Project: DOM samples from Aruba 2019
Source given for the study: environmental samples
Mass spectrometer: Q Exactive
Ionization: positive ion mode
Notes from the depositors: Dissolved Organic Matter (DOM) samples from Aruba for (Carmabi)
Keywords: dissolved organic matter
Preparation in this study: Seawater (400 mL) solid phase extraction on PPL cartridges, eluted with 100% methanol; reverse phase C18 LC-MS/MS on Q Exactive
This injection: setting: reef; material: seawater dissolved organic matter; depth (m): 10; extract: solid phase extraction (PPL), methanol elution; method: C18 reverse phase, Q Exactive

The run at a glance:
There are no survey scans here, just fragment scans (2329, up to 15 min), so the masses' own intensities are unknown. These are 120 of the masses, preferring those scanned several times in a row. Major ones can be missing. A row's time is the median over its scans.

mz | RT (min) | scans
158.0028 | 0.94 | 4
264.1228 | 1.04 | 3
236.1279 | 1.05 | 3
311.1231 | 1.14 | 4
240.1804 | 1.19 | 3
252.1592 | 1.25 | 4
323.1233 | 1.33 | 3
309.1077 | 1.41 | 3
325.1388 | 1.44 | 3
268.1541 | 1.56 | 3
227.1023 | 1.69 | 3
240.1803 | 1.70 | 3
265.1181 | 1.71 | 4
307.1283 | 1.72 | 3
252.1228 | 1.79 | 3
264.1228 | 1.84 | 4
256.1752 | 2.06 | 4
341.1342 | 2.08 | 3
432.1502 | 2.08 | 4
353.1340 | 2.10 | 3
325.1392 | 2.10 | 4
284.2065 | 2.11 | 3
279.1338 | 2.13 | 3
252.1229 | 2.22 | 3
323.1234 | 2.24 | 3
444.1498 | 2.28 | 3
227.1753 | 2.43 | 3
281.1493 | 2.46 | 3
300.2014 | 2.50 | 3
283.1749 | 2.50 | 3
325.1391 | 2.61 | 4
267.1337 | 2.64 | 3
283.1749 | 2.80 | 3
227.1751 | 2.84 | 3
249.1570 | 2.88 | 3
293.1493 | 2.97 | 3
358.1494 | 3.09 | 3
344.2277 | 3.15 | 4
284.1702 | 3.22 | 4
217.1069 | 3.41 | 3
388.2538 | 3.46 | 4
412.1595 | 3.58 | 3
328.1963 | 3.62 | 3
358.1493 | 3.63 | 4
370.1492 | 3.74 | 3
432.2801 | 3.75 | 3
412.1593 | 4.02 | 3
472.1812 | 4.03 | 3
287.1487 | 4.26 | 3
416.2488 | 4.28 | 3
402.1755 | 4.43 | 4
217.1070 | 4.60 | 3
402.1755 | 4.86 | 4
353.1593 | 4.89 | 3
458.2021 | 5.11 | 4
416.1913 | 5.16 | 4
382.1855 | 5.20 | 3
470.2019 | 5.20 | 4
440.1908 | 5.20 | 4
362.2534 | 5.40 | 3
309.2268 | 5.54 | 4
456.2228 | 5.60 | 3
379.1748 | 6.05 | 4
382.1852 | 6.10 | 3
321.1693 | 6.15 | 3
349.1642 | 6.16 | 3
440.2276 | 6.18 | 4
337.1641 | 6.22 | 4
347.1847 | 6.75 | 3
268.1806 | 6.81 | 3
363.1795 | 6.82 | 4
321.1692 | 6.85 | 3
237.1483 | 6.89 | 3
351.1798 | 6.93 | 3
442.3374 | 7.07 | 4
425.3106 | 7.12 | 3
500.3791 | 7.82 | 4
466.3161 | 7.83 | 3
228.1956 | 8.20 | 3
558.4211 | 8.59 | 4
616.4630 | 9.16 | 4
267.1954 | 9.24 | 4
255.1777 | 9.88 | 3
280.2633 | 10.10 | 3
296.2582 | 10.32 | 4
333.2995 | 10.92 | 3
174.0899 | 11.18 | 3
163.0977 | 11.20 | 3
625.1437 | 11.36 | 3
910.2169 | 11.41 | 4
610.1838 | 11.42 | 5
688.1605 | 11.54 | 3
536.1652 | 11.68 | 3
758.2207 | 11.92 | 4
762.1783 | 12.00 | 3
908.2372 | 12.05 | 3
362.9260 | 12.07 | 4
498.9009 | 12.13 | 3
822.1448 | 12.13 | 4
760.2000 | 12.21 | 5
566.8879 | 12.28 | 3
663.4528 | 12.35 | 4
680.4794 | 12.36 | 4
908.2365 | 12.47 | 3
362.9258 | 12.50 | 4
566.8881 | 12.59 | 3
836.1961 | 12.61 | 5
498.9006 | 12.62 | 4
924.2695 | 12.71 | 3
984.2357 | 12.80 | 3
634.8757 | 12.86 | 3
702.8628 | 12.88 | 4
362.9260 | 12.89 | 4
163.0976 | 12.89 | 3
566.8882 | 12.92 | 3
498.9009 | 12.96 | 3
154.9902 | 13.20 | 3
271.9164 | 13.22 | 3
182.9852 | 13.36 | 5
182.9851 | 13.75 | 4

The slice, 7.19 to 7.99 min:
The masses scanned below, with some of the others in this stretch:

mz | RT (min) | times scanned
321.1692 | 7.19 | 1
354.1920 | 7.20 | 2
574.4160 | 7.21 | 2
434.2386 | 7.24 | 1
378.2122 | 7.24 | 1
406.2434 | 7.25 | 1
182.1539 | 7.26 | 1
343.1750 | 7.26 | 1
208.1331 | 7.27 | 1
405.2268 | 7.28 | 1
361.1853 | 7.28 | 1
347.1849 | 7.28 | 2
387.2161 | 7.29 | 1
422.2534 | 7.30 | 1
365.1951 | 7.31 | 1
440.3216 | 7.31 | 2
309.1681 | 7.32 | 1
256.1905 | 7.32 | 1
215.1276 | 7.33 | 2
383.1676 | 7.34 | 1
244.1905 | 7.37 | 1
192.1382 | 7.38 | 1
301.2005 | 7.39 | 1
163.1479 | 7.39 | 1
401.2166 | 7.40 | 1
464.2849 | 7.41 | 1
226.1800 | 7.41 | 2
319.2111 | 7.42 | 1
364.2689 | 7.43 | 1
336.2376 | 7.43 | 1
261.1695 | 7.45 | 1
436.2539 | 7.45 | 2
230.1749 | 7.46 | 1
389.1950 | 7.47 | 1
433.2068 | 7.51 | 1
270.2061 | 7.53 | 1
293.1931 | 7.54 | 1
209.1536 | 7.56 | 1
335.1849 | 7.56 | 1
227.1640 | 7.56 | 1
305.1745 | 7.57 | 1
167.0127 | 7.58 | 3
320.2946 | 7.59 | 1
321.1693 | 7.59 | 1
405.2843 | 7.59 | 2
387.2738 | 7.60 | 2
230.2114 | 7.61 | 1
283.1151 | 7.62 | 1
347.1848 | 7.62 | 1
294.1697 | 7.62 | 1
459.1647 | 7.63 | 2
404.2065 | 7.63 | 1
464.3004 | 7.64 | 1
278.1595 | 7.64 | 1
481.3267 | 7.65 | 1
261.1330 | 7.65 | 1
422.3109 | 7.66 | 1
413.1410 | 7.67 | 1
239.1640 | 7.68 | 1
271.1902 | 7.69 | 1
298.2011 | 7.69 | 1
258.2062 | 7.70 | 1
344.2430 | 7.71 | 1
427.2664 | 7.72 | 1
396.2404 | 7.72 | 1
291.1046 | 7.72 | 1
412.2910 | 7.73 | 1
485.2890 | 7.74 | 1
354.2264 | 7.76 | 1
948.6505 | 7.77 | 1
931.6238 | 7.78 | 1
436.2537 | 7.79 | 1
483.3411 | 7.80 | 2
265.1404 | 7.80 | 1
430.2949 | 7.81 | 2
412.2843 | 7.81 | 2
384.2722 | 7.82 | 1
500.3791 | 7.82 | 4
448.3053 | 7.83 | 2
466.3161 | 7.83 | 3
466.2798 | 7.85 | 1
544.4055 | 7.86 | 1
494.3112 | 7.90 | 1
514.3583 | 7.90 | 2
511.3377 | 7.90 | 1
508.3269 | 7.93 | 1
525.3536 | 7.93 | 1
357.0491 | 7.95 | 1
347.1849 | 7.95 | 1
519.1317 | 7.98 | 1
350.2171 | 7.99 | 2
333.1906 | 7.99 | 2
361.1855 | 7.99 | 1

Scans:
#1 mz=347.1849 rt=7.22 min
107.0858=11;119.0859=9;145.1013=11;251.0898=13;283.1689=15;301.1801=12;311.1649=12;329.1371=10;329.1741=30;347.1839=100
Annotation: Ion formula C20H27O5+; adduct and structure open. Estimated probability 0.99.
Peak formulas, by exact mass: m/z 107.0858 C8H11+ | m/z 119.0859 C9H11+ | m/z 145.1013 C11H13+ | m/z 283.1689 C19H23O2+ | m/z 301.1801 C19H25O3+ | m/z 311.1649 C20H23O3+ | m/z 329.1741 C20H25O4+ | m/z 347.1839 C20H27O5+ precursor

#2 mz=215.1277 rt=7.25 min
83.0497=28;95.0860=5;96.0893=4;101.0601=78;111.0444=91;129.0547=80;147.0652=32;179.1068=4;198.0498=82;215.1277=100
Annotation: Likely formula C11H18O4 ([M+H]+, ion C11H19O4+). Estimated probability 0.78.
Peak formulas, by exact mass: m/z 83.0497 C5H7O+ | m/z 95.0860 C7H11+ | m/z 101.0601 C5H9O2+ | m/z 111.0444 C6H7O2+ | m/z 129.0547 C6H9O3+ | m/z 147.0652 C6H11O4+ | m/z 179.1068 C11H15O2+ | m/z 215.1277 C11H19O4+ precursor

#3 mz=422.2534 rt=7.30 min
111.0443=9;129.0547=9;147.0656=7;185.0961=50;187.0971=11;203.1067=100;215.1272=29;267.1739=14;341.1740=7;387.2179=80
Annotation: Likely formula C23H32O6 ([M+NH4]+, ion C23H36NO6+). Estimated probability 0.84.
Peak formulas, by exact mass: m/z 111.0443 C6H7O2+ | m/z 129.0547 C6H9O3+ | m/z 147.0656 C6H11O4+ | m/z 185.0961 C13H13O+ | m/z 187.0971 C9H15O4+ | m/z 203.1067 C13H15O2+ | m/z 215.1272 C11H19O4+ | m/z 387.2179 C23H31O5+

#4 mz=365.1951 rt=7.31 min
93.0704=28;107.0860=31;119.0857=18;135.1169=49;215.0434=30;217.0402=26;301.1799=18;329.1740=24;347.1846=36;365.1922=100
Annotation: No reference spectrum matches. Formula: undetermined. Neutral losses: H2O to 347.1846, 2 H2O to 329.1740, CH2O2 + H2O to 301.1799. Fragments with one fitting formula: 135.1169 C10H15+, 119.0857 C9H11+, 107.0860 C8H11+, 93.0704 C7H9+.

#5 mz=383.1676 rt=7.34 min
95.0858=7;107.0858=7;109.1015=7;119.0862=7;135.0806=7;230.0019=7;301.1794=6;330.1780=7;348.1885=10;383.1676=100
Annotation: Likely formula C17H28O8 ([M+Na]+, ion C17H28NaO8+). Estimated probability 0.88. Class: Carboxylic acids and derivatives. Another ion of the same compound would help confirm this.
Peak formulas, by exact mass: m/z 95.0858 C7H11+ | m/z 107.0858 C8H11+ | m/z 109.1015 C8H13+ | m/z 119.0862 C9H11+ | m/z 135.0806 C9H11O+ | m/z 383.1676 C17H28NaO8+ precursor

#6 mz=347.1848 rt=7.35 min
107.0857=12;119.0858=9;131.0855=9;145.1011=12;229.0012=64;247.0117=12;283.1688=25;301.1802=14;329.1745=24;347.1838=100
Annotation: Ion formula C20H27O5+; adduct and structure open. Estimated probability 0.98.
Peak formulas, by exact mass: m/z 107.0857 C8H11+ | m/z 119.0858 C9H11+ | m/z 131.0855 C10H11+ | m/z 145.1011 C11H13+ | m/z 283.1688 C19H23O2+ | m/z 301.1802 C19H25O3+ | m/z 329.1745 C20H25O4+ | m/z 347.1838 C20H27O5+ precursor

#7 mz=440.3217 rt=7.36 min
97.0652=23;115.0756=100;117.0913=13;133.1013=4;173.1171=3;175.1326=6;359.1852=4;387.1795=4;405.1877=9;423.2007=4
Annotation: Likely formula C21H42O8 ([M+NH4]+, ion C21H46NO8+). Estimated probability 0.93. Class: Organooxygen compounds.
Peak formulas, by exact mass: m/z 97.0652 C6H9O+ | m/z 115.0756 C6H11O2+ | m/z 117.0913 C6H13O2+ | m/z 175.1326 C9H19O3+

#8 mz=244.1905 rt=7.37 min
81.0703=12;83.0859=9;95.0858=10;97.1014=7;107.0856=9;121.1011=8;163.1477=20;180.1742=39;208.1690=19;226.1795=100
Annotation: Likely formula C13H25NO3 ([M+H]+, ion C13H26NO3+). Estimated probability 0.99.
Chance of each structure for C13H25NO3 [M+H]+: 13-amino-13-oxotridecanoic acid, NC(=O)CCCCCCCCCCCC(=O)O (in silico) 21% | other 79%
Peak formulas, by exact mass: m/z 81.0703 C6H9+ | m/z 83.0859 C6H11+ | m/z 95.0858 C7H11+ | m/z 97.1014 C7H13+ | m/z 107.0856 C8H11+ | m/z 121.1011 C9H13+ | m/z 163.1477 C12H19+ | m/z 180.1742 C12H22N+ | m/z 208.1690 C13H22NO+

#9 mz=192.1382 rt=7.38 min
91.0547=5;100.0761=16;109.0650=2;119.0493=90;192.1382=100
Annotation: Likely DEET, CCN(CC)C(=O)c1cccc(C)c1 (C12H17NO, [M+H]+). Estimated probability 0.73.
Chance of each structure for C12H17NO [M+H]+: DEET, CCN(CC)C(=O)c1cccc(C)c1 73% | other 27%
Peak formulas, by exact mass: m/z 91.0547 C7H7+ | m/z 100.0761 C5H10NO+ | m/z 119.0493 C8H7O+ | m/z 192.1382 C12H18NO+ precursor

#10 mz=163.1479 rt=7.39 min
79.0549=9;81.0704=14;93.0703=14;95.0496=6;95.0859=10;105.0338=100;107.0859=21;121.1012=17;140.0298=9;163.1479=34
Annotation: Ion formula probably C12H19+. May be an in-source fragment.

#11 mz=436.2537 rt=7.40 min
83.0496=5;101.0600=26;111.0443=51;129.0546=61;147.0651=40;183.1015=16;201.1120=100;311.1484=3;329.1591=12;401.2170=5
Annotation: Likely (AA-BD)2 linear, O=C(O)CCCCC(=O)OCCCCOC(=O)CCCCC(=O)OCCCCO (C20H34O9, [M+NH4]+). Estimated probability 0.82.
Chance of each structure for C20H34O9 [M+NH4]+: (AA-BD)2 linear, O=C(O)CCCCC(=O)OCCCCOC(=O)CCCCC(=O)OCCCCO 82% | other 18%
Peak formulas, by exact mass: m/z 83.0496 C5H7O+ | m/z 101.0600 C5H9O2+ | m/z 111.0443 C6H7O2+ | m/z 129.0546 C6H9O3+ | m/z 147.0651 C6H11O4+ | m/z 183.1015 C10H15O3+ | m/z 201.1120 C10H17O4+ | m/z 401.2170 C20H33O8+

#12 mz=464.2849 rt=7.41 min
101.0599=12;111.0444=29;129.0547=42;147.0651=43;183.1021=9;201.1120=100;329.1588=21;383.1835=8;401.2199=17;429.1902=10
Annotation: Likely formula C22H38O9 ([M+NH4]+, ion C22H42NO9+). Estimated probability 0.85.
Peak formulas, by exact mass: m/z 101.0599 C5H9O2+ | m/z 111.0444 C6H7O2+ | m/z 129.0547 C6H9O3+ | m/z 147.0651 C6H11O4+ | m/z 183.1021 C10H15O3+ | m/z 201.1120 C10H17O4+

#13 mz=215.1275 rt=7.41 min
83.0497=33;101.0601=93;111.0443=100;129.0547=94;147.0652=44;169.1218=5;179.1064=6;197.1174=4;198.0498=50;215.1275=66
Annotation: Ion formula C11H19O4+; adduct and structure open. Estimated probability 1.00.
Peak formulas, by exact mass: m/z 83.0497 C5H7O+ | m/z 101.0601 C5H9O2+ | m/z 111.0443 C6H7O2+ | m/z 129.0547 C6H9O3+ | m/z 147.0652 C6H11O4+ | m/z 169.1218 C10H17O2+ | m/z 179.1064 C11H15O2+ | m/z 197.1174 C11H17O3+ | m/z 215.1275 C11H19O4+ precursor

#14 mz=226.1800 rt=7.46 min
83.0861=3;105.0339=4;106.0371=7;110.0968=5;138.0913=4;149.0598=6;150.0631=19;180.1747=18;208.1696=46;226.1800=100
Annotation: Comes out with scan 8, and together they fit one molecule, C13H25NO3, as [M+H]+ there and [M+H-H2O]+ here. The ion is then C13H24NO2+.
Peak formulas, by exact mass: m/z 83.0861 C6H11+ | m/z 105.0339 C7H5O+ | m/z 110.0968 C7H12N+ | m/z 138.0913 C8H12NO+ | m/z 180.1747 C12H22N+ | m/z 208.1696 C13H22NO+ | m/z 226.1800 C13H24NO2+ precursor

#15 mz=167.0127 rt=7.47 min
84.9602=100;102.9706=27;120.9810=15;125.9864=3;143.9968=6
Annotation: Likely inorganic or metal-containing ion. Estimated probability 0.80.

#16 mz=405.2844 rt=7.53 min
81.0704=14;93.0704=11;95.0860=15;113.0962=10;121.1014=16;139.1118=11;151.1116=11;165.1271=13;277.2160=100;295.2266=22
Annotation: Tentatively the lipid MG 18:1;O3 (C21H40O7, [M+H]+). Estimated probability 0.54.
Peak formulas, by exact mass: m/z 81.0704 C6H9+ | m/z 93.0704 C7H9+ | m/z 95.0860 C7H11+ | m/z 113.0962 C7H13O+ | m/z 121.1014 C9H13+ | m/z 139.1118 C9H15O+ | m/z 151.1116 C10H15O+ | m/z 165.1271 C11H17O+ | m/z 277.2160 C18H29O2+ | m/z 295.2266 C18H31O3+

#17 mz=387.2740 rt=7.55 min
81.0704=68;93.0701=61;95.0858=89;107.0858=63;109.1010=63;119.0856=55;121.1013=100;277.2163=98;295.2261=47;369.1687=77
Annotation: Appears at about the same time as scan 16, and together they fit one molecule, C21H40O7, as [M+H]+ there and [M+H-H2O]+ here. So this ion is probably C21H39O6+.
Peak formulas, by exact mass: m/z 81.0704 C6H9+ | m/z 93.0701 C7H9+ | m/z 95.0858 C7H11+ | m/z 107.0858 C8H11+ | m/z 109.1010 C8H13+ | m/z 119.0856 C9H11+ | m/z 121.1013 C9H13+ | m/z 277.2163 C18H29O2+

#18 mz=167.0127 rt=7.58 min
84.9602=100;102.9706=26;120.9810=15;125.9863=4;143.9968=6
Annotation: Likely inorganic or metal-containing ion. Estimated probability 0.80.

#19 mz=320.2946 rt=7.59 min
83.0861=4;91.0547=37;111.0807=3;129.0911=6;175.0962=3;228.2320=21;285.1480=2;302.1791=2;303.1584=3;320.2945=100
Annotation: Ion formula C21H38NO+; adduct and structure open. Estimated probability 1.00.
Chance of each structure for C21H38NO [M]+: benzyl-(2-hydroxydodecyl)-dimethylazanium, CCCCCCCCCCC(O)C[N+](C)(C)Cc1ccccc1 18% | benzyl-(12-hydroxydodecyl)-dimethylazanium, C[N+](C)(CCCCCCCCCCCCO)Cc1ccccc1 12% | benzyl-(11-hydroxydodecyl)-dimethylazanium, CC(O)CCCCCCCCCC[N+](C)(C)Cc1ccccc1 5% | other 65%
Peak formulas, by exact mass: m/z 83.0861 C6H11+ | m/z 91.0547 C7H7+ | m/z 111.0807 C7H11O+ | m/z 228.2320 C14H30NO+ | m/z 320.2945 C21H38NO+ precursor

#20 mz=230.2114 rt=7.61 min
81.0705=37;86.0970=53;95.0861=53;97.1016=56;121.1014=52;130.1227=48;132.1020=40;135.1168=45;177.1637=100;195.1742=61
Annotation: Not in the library, but it fragments like delta-Tridecalactone (CCCCCCCCC1CCCC(=O)O1) offset by +17.0265 = +H3N. That gives C13H28NO2+. The link is tentative.
Peak formulas, by exact mass: m/z 81.0705 C6H9+ | m/z 95.0861 C7H11+ | m/z 97.1016 C7H13+ | m/z 121.1014 C9H13+ | m/z 130.1227 C7H16NO+ | m/z 132.1020 C6H14NO2+ | m/z 135.1168 C10H15+ | m/z 177.1637 C13H21+ | m/z 195.1742 C13H23O+

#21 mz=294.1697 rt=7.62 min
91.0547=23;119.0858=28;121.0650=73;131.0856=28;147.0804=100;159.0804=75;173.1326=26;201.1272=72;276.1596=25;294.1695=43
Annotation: Ion formula C16H24NO4+; adduct and structure open. Estimated probability 0.99.
Peak formulas, by exact mass: m/z 91.0547 C7H7+ | m/z 119.0858 C9H11+ | m/z 121.0650 C8H9O+ | m/z 131.0856 C10H11+ | m/z 147.0804 C10H11O+ | m/z 159.0804 C11H11O+ | m/z 173.1326 C13H17+ | m/z 201.1272 C14H17O+ | m/z 276.1596 C16H22NO3+ | m/z 294.1695 C16H24NO4+ precursor

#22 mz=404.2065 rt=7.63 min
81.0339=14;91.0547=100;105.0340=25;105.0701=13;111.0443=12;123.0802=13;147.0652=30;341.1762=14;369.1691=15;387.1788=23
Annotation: Likely formula C22H26O6 ([M+NH4]+, ion C22H30NO6+). Estimated probability 0.96.
Peak formulas, by exact mass: m/z 81.0339 C5H5O+ | m/z 91.0547 C7H7+ | m/z 105.0340 C7H5O+ | m/z 105.0701 C8H9+ | m/z 111.0443 C6H7O2+ | m/z 123.0802 C8H11O+ | m/z 147.0652 C6H11O4+ | m/z 341.1762 C21H25O4+ | m/z 369.1691 C22H25O5+

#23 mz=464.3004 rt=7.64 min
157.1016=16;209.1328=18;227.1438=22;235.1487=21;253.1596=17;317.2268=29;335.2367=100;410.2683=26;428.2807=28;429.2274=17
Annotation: Ion formula C26H42NO6+; adduct and structure open. Estimated probability 1.00.
Peak formulas, by exact mass: m/z 157.1016 C12H13+ | m/z 209.1328 C16H17+ | m/z 227.1438 C16H19O+ | m/z 235.1487 C18H19+ | m/z 253.1596 C18H21O+ | m/z 317.2268 C24H29+ | m/z 335.2367 C24H31O+ | m/z 410.2683 C26H36NO3+ | m/z 428.2807 C26H38NO4+

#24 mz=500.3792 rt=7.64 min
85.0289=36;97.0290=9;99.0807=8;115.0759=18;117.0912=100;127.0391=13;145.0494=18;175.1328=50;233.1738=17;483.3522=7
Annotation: Tentatively PPG (8), CC(O)COC(C)COC(C)COC(C)COC(C)COC(C)COC(C)COC(C)CO or a related isomer (C24H50O9, [M+NH4]+). Estimated probability 0.54.
Chance of each structure for C24H50O9 [M+NH4]+: PPG (8), CC(O)COC(C)COC(C)COC(C)COC(C)COC(C)COC(C)COC(C)CO 18% | OCCCOCCCOCCCOCCCOCCCOCCCOCCCOCCCO 4% | other 78%
Peak formulas, by exact mass: m/z 85.0289 C4H5O2+ | m/z 97.0290 C5H5O2+ | m/z 99.0807 C6H11O+ | m/z 115.0759 C6H11O2+ | m/z 117.0912 C6H13O2+ | m/z 127.0391 C6H7O3+ | m/z 145.0494 C6H9O4+ | m/z 175.1328 C9H19O3+ | m/z 483.3522 C24H51O9+

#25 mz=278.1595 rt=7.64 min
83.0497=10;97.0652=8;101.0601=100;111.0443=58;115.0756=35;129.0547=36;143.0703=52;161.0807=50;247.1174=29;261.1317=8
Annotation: Ion formula C12H24NO6+; adduct and structure open. Estimated probability 1.00. Class: Fatty Acyls.
Peak formulas, by exact mass: m/z 83.0497 C5H7O+ | m/z 97.0652 C6H9O+ | m/z 101.0601 C5H9O2+ | m/z 111.0443 C6H7O2+ | m/z 115.0756 C6H11O2+ | m/z 129.0547 C6H9O3+ | m/z 143.0703 C7H11O3+ | m/z 161.0807 C7H13O4+ | m/z 247.1174 C11H19O6+

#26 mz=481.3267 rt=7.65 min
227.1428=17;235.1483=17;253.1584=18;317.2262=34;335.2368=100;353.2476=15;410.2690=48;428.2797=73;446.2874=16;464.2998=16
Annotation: Ion formula C26H45N2O6+; adduct and structure open. Estimated probability 1.00. Class: Steroids and steroid derivatives.
Peak formulas, by exact mass: m/z 227.1428 C16H19O+ | m/z 235.1483 C18H19+ | m/z 253.1584 C18H21O+ | m/z 317.2262 C24H29+ | m/z 335.2368 C24H31O+ | m/z 353.2476 C24H33O2+ | m/z 410.2690 C26H36NO3+ | m/z 428.2797 C26H38NO4+ | m/z 464.2998 C26H42NO6+

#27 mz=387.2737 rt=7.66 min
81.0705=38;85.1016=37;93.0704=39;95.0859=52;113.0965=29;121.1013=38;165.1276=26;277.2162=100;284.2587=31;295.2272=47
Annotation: Comes out with scan 16, and the two masses fit one molecule, C21H40O7, as [M+H]+ there and [M+H-H2O]+ here. That would make the ion C21H39O6+.
Peak formulas, by exact mass: m/z 81.0705 C6H9+ | m/z 85.1016 C6H13+ | m/z 93.0704 C7H9+ | m/z 95.0859 C7H11+ | m/z 113.0965 C7H13O+ | m/z 121.1013 C9H13+ | m/z 165.1276 C11H17O+ | m/z 277.2162 C18H29O2+ | m/z 295.2272 C18H31O3+

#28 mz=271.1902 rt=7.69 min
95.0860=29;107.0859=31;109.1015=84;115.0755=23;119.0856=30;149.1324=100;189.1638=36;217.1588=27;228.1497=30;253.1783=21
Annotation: Likely formula C15H26O4 ([M+H]+, ion C15H27O4+). Estimated probability 0.91.
Peak formulas, by exact mass: m/z 95.0860 C7H11+ | m/z 107.0859 C8H11+ | m/z 109.1015 C8H13+ | m/z 115.0755 C6H11O2+ | m/z 119.0856 C9H11+ | m/z 149.1324 C11H17+ | m/z 189.1638 C14H21+ | m/z 217.1588 C15H21O+

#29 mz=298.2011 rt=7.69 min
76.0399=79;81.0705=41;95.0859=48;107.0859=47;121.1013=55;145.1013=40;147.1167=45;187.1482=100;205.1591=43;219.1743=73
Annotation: Ion formula C16H28NO4+; adduct and structure open. Estimated probability 1.00.
Peak formulas, by exact mass: m/z 76.0399 C2H6NO2+ | m/z 81.0705 C6H9+ | m/z 95.0859 C7H11+ | m/z 107.0859 C8H11+ | m/z 121.1013 C9H13+ | m/z 145.1013 C11H13+ | m/z 147.1167 C11H15+ | m/z 187.1482 C14H19+ | m/z 205.1591 C14H21O+ | m/z 219.1743 C15H23O+

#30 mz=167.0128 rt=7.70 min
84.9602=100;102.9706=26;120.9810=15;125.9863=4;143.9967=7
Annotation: Likely inorganic or metal-containing ion. Estimated probability 0.80.

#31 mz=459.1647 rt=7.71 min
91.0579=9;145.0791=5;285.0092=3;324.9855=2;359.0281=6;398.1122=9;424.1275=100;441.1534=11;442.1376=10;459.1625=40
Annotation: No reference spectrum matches. Formula candidates: C16H31N2O11S+, score 0.11. Neutral losses: H2O + NH3 to 424.1275.

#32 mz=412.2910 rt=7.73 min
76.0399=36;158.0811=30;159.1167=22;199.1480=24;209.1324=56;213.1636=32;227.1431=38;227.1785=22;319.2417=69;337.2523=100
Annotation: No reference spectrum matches. Formula: undetermined. Fragments with one fitting formula: 159.1167 C12H15+, 158.0811 C7H12NO3+, 76.0399 C2H6NO2+.

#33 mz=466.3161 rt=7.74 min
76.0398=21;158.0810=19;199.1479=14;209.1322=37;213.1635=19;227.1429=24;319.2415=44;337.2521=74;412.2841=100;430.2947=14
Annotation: Putatively glycocholic acid (C26H43NO6, [M+H]+): CC(CCC(=O)NCC(=O)O)C1CCC2C3C(O)CC4CC(O)CCC4(C)C3CC(O)C12C Isomers are not excluded.
Peak formulas, by exact mass: m/z 76.0398 C2H6NO2+ | m/z 158.0810 C7H12NO3+ | m/z 199.1479 C15H19+ | m/z 209.1322 C16H17+ | m/z 213.1635 C16H21+ | m/z 227.1429 C16H19O+ | m/z 319.2415 C24H31+ | m/z 337.2521 C24H33O+ | m/z 412.2841 C26H38NO3+ | m/z 430.2947 C26H40NO4+

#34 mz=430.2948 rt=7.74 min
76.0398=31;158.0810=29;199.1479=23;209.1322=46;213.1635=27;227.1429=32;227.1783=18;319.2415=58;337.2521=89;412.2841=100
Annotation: Appears at about the same time as scan 33, and the two masses fit one molecule, C26H43NO6, as [M+H]+ there and [M+H-2H2O]+ here. The ion is then C26H40NO4+.
Peak formulas, by exact mass: m/z 76.0398 C2H6NO2+ | m/z 158.0810 C7H12NO3+ | m/z 199.1479 C15H19+ | m/z 209.1322 C16H17+ | m/z 213.1635 C16H21+ | m/z 227.1429 C16H19O+ | m/z 319.2415 C24H31+ | m/z 337.2521 C24H33O+ | m/z 412.2841 C26H38NO3+

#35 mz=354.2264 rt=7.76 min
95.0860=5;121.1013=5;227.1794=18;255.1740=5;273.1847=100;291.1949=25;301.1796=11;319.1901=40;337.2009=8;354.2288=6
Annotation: Likely formula C19H28O5 ([M+NH4]+, ion C19H32NO5+). Estimated probability 1.00.
Peak formulas, by exact mass: m/z 95.0860 C7H11+ | m/z 121.1013 C9H13+ | m/z 227.1794 C17H23+ | m/z 255.1740 C18H23O+ | m/z 273.1847 C18H25O2+ | m/z 291.1949 C18H27O3+ | m/z 301.1796 C19H25O3+ | m/z 319.1901 C19H27O4+ | m/z 337.2009 C19H29O5+ | m/z 354.2288 C19H32NO5+ precursor

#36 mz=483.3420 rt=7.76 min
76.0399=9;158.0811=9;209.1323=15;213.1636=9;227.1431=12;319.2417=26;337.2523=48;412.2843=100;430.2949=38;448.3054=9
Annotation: Elutes with scan 33, and the two masses fit one molecule, C26H43NO6, as [M+H]+ there and [M+NH4]+ here. [M+NH4]+ of glycocholic acid (C26H43NO6); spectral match. CC(CCC(=O)NCC(=O)O)C1CCC2C3C(O)CC4CC(O)CCC4(C)C3CC(O)C12C.
Peak formulas, by exact mass: m/z 76.0399 C2H6NO2+ | m/z 158.0811 C7H12NO3+ | m/z 209.1323 C16H17+ | m/z 213.1636 C16H21+ | m/z 227.1431 C16H19O+ | m/z 319.2417 C24H31+ | m/z 337.2523 C24H33O+ | m/z 412.2843 C26H38NO3+ | m/z 430.2949 C26H40NO4+

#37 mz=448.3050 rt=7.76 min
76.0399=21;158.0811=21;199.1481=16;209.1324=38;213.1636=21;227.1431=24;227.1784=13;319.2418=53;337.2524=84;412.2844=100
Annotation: Elutes with scan 33, and the two masses fit one molecule, C26H43NO6, as [M+H]+ there and [M+H-H2O]+ here. The ion is then C26H42NO5+.
Peak formulas, by exact mass: m/z 76.0399 C2H6NO2+ | m/z 158.0811 C7H12NO3+ | m/z 199.1481 C15H19+ | m/z 209.1324 C16H17+ | m/z 213.1636 C16H21+ | m/z 227.1431 C16H19O+ | m/z 319.2418 C24H31+ | m/z 337.2524 C24H33O+ | m/z 412.2844 C26H38NO3+

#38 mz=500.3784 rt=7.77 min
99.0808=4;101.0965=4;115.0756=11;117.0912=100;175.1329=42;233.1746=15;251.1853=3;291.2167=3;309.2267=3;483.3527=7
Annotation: Likely PPG (8), CC(O)COC(C)COC(C)COC(C)COC(C)COC(C)COC(C)COC(C)CO (C24H50O9, [M+NH4]+). Estimated probability 0.77. Class: Organooxygen compounds.
Chance of each structure for C24H50O9 [M+NH4]+: PPG (8), CC(O)COC(C)COC(C)COC(C)COC(C)COC(C)COC(C)COC(C)CO 77% | OCCCOCCCOCCCOCCCOCCCOCCCOCCCOCCCO 5% | CC(O)COC(C)COC(C)COC(C)COCC(C)OCC(C)OCC(C)OCC(C)O 4% | other 14%
Peak formulas, by exact mass: m/z 99.0808 C6H11O+ | m/z 115.0756 C6H11O2+ | m/z 117.0912 C6H13O2+ | m/z 175.1329 C9H19O3+ | m/z 233.1746 C12H25O4+ | m/z 483.3527 C24H51O9+

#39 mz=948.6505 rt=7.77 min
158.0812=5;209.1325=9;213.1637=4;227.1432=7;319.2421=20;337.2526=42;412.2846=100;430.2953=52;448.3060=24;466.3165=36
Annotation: Appears at about the same time as scan 33, and together they fit one molecule, C26H43NO6, as [M+H]+ there and [2M+NH4]+ here. [2M+NH4]+ of C26H43NO6; best candidate, uncertain: glycocholic acid, CC(CCC(=O)NCC(=O)O)C1CCC2C3C(O)CC4CC(O)CCC4(C)C3CC(O)C12C. Another ion of the same compound would help confirm this. Estimated probability 0.68.
Peak formulas, by exact mass: m/z 158.0812 C7H12NO3+ | m/z 209.1325 C16H17+ | m/z 213.1637 C16H21+ | m/z 227.1432 C16H19O+ | m/z 319.2421 C24H31+ | m/z 337.2526 C24H33O+ | m/z 412.2846 C26H38NO3+ | m/z 430.2953 C26H40NO4+ | m/z 448.3060 C26H42NO5+ | m/z 466.3165 C26H44NO6+

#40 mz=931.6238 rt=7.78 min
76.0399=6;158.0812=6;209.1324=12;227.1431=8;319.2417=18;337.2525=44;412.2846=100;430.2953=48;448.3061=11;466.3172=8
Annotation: Elutes with scan 33, and the two masses fit one molecule, C26H43NO6, as [M+H]+ there and [2M+H]+ here. So this ion is probably C52H87N2O12+.
Peak formulas, by exact mass: m/z 76.0399 C2H6NO2+ | m/z 158.0812 C7H12NO3+ | m/z 209.1324 C16H17+ | m/z 227.1431 C16H19O+ | m/z 319.2417 C24H31+ | m/z 337.2525 C24H33O+ | m/z 412.2846 C26H38NO3+ | m/z 430.2953 C26H40NO4+ | m/z 448.3061 C26H42NO5+ | m/z 466.3172 C26H44NO6+

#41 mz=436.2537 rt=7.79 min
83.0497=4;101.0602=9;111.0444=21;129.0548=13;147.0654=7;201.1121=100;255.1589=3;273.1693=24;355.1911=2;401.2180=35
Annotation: [M+NH4]+ of C20H34O9; probably (AA-BD)2 linear, O=C(O)CCCCC(=O)OCCCCOC(=O)CCCCC(=O)OCCCCO or a near isomer. Estimated probability 0.72.
Chance of each structure for C20H34O9 [M+NH4]+: (AA-BD)2 linear, O=C(O)CCCCC(=O)OCCCCOC(=O)CCCCC(=O)OCCCCO 11% | O=C(O)CCCCC(=O)OCCCCOCCCCOC(=O)CCCCC(=O)O (in silico) 3% | other 86%
Peak formulas, by exact mass: m/z 83.0497 C5H7O+ | m/z 101.0602 C5H9O2+ | m/z 111.0444 C6H7O2+ | m/z 129.0548 C6H9O3+ | m/z 147.0654 C6H11O4+ | m/z 201.1121 C10H17O4+ | m/z 273.1693 C14H25O5+ | m/z 401.2180 C20H33O8+

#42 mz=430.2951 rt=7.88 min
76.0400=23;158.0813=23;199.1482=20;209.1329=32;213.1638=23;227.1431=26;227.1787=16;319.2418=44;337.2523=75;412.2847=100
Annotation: Elutes with scan 33, and the two masses fit one molecule, C26H43NO6, as [M+H]+ there and [M+H-2H2O]+ here. That would make the ion C26H40NO4+.
Peak formulas, by exact mass: m/z 76.0400 C2H6NO2+ | m/z 158.0813 C7H12NO3+ | m/z 199.1482 C15H19+ | m/z 209.1329 C16H17+ | m/z 213.1638 C16H21+ | m/z 227.1431 C16H19O+ | m/z 319.2418 C24H31+ | m/z 337.2523 C24H33O+ | m/z 412.2847 C26H38NO3+

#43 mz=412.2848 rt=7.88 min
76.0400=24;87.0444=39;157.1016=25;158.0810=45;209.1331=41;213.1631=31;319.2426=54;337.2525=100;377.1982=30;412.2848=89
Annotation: Ion formula C26H38NO3+; adduct and structure open. May be an in-source fragment. Estimated probability 0.99.
Peak formulas, by exact mass: m/z 76.0400 C2H6NO2+ | m/z 87.0444 C4H7O2+ | m/z 157.1016 C12H13+ | m/z 158.0810 C7H12NO3+ | m/z 209.1331 C16H17+ | m/z 319.2426 C24H31+ | m/z 337.2525 C24H33O+ | m/z 412.2848 C26H38NO3+ precursor

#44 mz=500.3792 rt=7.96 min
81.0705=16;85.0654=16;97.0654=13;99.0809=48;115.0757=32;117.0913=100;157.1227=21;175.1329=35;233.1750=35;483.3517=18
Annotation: Likely formula C24H50O9 ([M+NH4]+, ion C24H54NO9+). A better scan would help confirm this. Estimated probability 0.87.
Chance of each structure for C24H50O9 [M+NH4]+: PPG (8), CC(O)COC(C)COC(C)COC(C)COC(C)COC(C)COC(C)COC(C)CO 11% | OCCCOCCCOCCCOCCCOCCCOCCCOCCCOCCCO 5% | other 84%
Peak formulas, by exact mass: m/z 81.0705 C6H9+ | m/z 85.0654 C5H9O+ | m/z 97.0654 C6H9O+ | m/z 99.0809 C6H11O+ | m/z 115.0757 C6H11O2+ | m/z 117.0913 C6H13O2+ | m/z 157.1227 C9H17O2+ | m/z 175.1329 C9H19O3+ | m/z 233.1750 C12H25O4+

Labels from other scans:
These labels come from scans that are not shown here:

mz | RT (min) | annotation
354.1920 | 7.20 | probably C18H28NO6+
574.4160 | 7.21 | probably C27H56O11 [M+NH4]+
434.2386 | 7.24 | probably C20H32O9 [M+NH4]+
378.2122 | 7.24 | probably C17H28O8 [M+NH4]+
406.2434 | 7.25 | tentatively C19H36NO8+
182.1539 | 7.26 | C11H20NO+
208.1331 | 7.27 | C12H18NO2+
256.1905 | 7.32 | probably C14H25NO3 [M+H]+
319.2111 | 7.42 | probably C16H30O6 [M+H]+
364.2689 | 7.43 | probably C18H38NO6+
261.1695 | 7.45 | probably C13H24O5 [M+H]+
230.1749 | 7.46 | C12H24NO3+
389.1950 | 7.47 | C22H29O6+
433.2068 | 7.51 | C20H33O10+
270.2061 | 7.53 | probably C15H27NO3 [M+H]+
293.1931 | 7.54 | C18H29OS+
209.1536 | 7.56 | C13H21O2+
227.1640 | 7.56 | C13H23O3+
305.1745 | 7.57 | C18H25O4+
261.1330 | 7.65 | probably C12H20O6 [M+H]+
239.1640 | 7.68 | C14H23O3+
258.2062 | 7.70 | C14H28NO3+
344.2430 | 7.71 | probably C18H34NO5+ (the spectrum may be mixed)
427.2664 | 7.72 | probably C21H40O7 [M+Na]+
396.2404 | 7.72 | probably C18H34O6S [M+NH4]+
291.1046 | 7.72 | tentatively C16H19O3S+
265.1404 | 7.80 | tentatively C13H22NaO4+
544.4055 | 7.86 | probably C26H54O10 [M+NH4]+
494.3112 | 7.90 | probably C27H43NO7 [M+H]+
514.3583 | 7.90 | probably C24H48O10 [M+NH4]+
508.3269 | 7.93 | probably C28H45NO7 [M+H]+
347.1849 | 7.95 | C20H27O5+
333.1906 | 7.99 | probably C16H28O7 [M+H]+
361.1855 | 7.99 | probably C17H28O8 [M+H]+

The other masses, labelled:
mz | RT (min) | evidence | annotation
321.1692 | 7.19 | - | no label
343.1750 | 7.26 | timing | probably [M+H-H2O]+ of the molecule that gives 378.2122 (C17H28O8)
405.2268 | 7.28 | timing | probably [M+H]+ of the molecule that gives 422.2534 (C23H32O6)
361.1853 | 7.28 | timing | probably [M+H]+ of the molecule that gives 383.1676 (C17H28O8)
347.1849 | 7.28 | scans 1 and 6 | C20H27O5+
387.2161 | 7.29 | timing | probably [M+H-H2O]+ of the molecule that gives 422.2534 (C23H32O6)
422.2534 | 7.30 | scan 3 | probably C23H32O6 [M+NH4]+
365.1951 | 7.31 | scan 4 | no label
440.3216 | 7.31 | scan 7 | probably C21H42O8 [M+NH4]+
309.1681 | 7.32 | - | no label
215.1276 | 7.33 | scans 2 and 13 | probably C11H18O4 [M+H]+
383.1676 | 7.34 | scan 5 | probably C17H28O8 [M+Na]+
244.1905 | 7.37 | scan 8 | probably C13H25NO3 [M+H]+
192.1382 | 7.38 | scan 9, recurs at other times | likely DEET, C12H17NO [M+H]+ (perhaps background, or a peak's tail)
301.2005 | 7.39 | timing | probably [M+H-H2O]+ of the molecule that gives 319.2111 (C16H30O6)
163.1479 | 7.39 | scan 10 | tentatively C12H19+
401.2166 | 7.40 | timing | probably [M+H-H2O]+ of the molecule that gives 436.2539 (likely (AA-BD)2 linear), usually a lab contaminant
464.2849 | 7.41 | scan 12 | probably C22H38O9 [M+NH4]+
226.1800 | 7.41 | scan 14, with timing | probably [M+H-H2O]+ of the molecule that gives 244.1905 (C13H25NO3)
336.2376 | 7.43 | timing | probably [M+NH4]+ of the molecule that gives 319.2111 (C16H30O6)
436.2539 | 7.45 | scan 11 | likely (AA-BD)2 linear, C20H34O9 [M+NH4]+, usually a lab contaminant
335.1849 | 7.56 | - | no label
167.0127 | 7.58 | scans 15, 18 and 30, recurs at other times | probably an inorganic or metal-containing ion (perhaps background, or a peak's tail)
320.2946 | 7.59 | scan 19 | C21H38NO+
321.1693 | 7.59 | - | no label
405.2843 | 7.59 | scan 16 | tentatively MG 18:1;O3, C21H40O7 [M+H]+
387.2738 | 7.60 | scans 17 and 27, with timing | probably [M+H-H2O]+ of the molecule that gives 405.2843 (tentatively MG 18:1;O3)
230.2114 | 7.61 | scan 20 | C13H28NO2+
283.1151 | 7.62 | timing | probably [M+Na]+ of the molecule that gives 261.1330 (C12H20O6)
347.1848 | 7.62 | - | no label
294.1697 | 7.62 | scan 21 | C16H24NO4+
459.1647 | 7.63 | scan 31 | no label
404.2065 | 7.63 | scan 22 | probably C22H26O6 [M+NH4]+
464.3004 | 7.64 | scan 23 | C26H42NO6+
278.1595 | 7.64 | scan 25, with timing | probably [M+NH4]+ of the molecule that gives 261.1330 (C12H20O6)
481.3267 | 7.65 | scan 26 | C26H45N2O6+
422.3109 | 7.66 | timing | probably [M+NH4]+ of the molecule that gives 405.2843 (tentatively MG 18:1;O3)
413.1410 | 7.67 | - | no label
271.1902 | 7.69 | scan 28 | probably C15H26O4 [M+H]+
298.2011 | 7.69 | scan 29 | C16H28NO4+
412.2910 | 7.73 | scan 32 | no label
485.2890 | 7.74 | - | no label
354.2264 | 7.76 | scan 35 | probably C19H28O5 [M+NH4]+
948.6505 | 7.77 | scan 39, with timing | probably [2M+NH4]+ of the molecule that gives 466.3161 (putatively glycocholic acid)
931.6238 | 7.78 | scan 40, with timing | probably [2M+H]+ of the molecule that gives 466.3161 (putatively glycocholic acid)
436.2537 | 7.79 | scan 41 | likely (AA-BD)2 linear or an isomer, C20H34O9 [M+NH4]+, usually a lab contaminant
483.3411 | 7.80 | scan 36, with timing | probably [M+NH4]+ of the molecule that gives 466.3161 (putatively glycocholic acid)
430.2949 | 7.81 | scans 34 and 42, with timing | probably [M+H-2H2O]+ of the molecule that gives 466.3161 (putatively glycocholic acid)
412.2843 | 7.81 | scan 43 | C26H38NO3+
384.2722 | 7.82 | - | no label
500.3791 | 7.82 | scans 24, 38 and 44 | likely PPG (8), C24H50O9 [M+NH4]+, usually a lab contaminant
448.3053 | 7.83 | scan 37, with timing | probably [M+H-H2O]+ of the molecule that gives 466.3161 (putatively glycocholic acid)
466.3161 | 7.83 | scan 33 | putatively glycocholic acid, C26H43NO6 [M+H]+
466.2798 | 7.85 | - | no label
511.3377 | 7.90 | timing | probably [M+NH4]+ of the molecule that gives 494.3112 (C27H43NO7)
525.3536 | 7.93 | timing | probably [M+NH4]+ of the molecule that gives 508.3269 (C28H45NO7)
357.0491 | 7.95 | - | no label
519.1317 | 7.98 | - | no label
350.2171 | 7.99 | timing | probably [M+NH4]+ of the molecule that gives 333.1906 (C16H28O7)

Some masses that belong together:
- At 7.24 min, 2 masses probably come from one molecule, C17H28O8: 378.2122 [M+NH4]+ and 343.1750 [M+H-H2O]+.
- At 7.30 min, 3 masses probably come from one molecule, C23H32O6: 422.2534 [M+NH4]+, 405.2268 [M+H]+ and 387.2161 [M+H-H2O]+.
- At 7.34 min, 2 masses probably come from one molecule, C17H28O8: 383.1676 [M+Na]+ and 361.1853 [M+H]+.
- At 7.37 min, 2 masses probably come from one molecule, C13H25NO3: 244.1905 [M+H]+ and 226.1800 [M+H-H2O]+.
- At 7.42 min, 3 masses probably come from one molecule, C16H30O6: 319.2111 [M+H]+, 336.2376 [M+NH4]+ and 301.2005 [M+H-H2O]+.
- At 7.45 min, 2 masses probably come from one molecule, likely (AA-BD)2 linear (C20H34O9), usually a lab contaminant: 436.2539 [M+NH4]+ and 401.2166 [M+H-H2O]+.
- At 7.59 min, 3 masses probably come from one molecule, tentatively MG 18:1;O3 (C21H40O7): 405.2843 [M+H]+, 422.3109 [M+NH4]+ and 387.2738 [M+H-H2O]+.
- At 7.65 min, 3 masses probably come from one molecule, C12H20O6: 261.1330 [M+H]+, 283.1151 [M+Na]+ and 278.1595 [M+NH4]+.
- At 7.83 min, 6 masses probably come from one molecule, putatively glycocholic acid (C26H43NO6): 466.3161 [M+H]+, 483.3411 [M+NH4]+, 448.3053 [M+H-H2O]+, 430.2949 [M+H-2H2O]+, 931.6238 [2M+H]+ and 948.6505 [2M+NH4]+.
- At 7.90 min, 2 masses probably come from one molecule, C27H43NO7: 494.3112 [M+H]+ and 511.3377 [M+NH4]+.
- At 7.93 min, 2 masses probably come from one molecule, C28H45NO7: 508.3269 [M+H]+ and 525.3536 [M+NH4]+.
- At 7.99 min, 2 masses probably come from one molecule, C16H28O7: 333.1906 [M+H]+ and 350.2171 [M+NH4]+.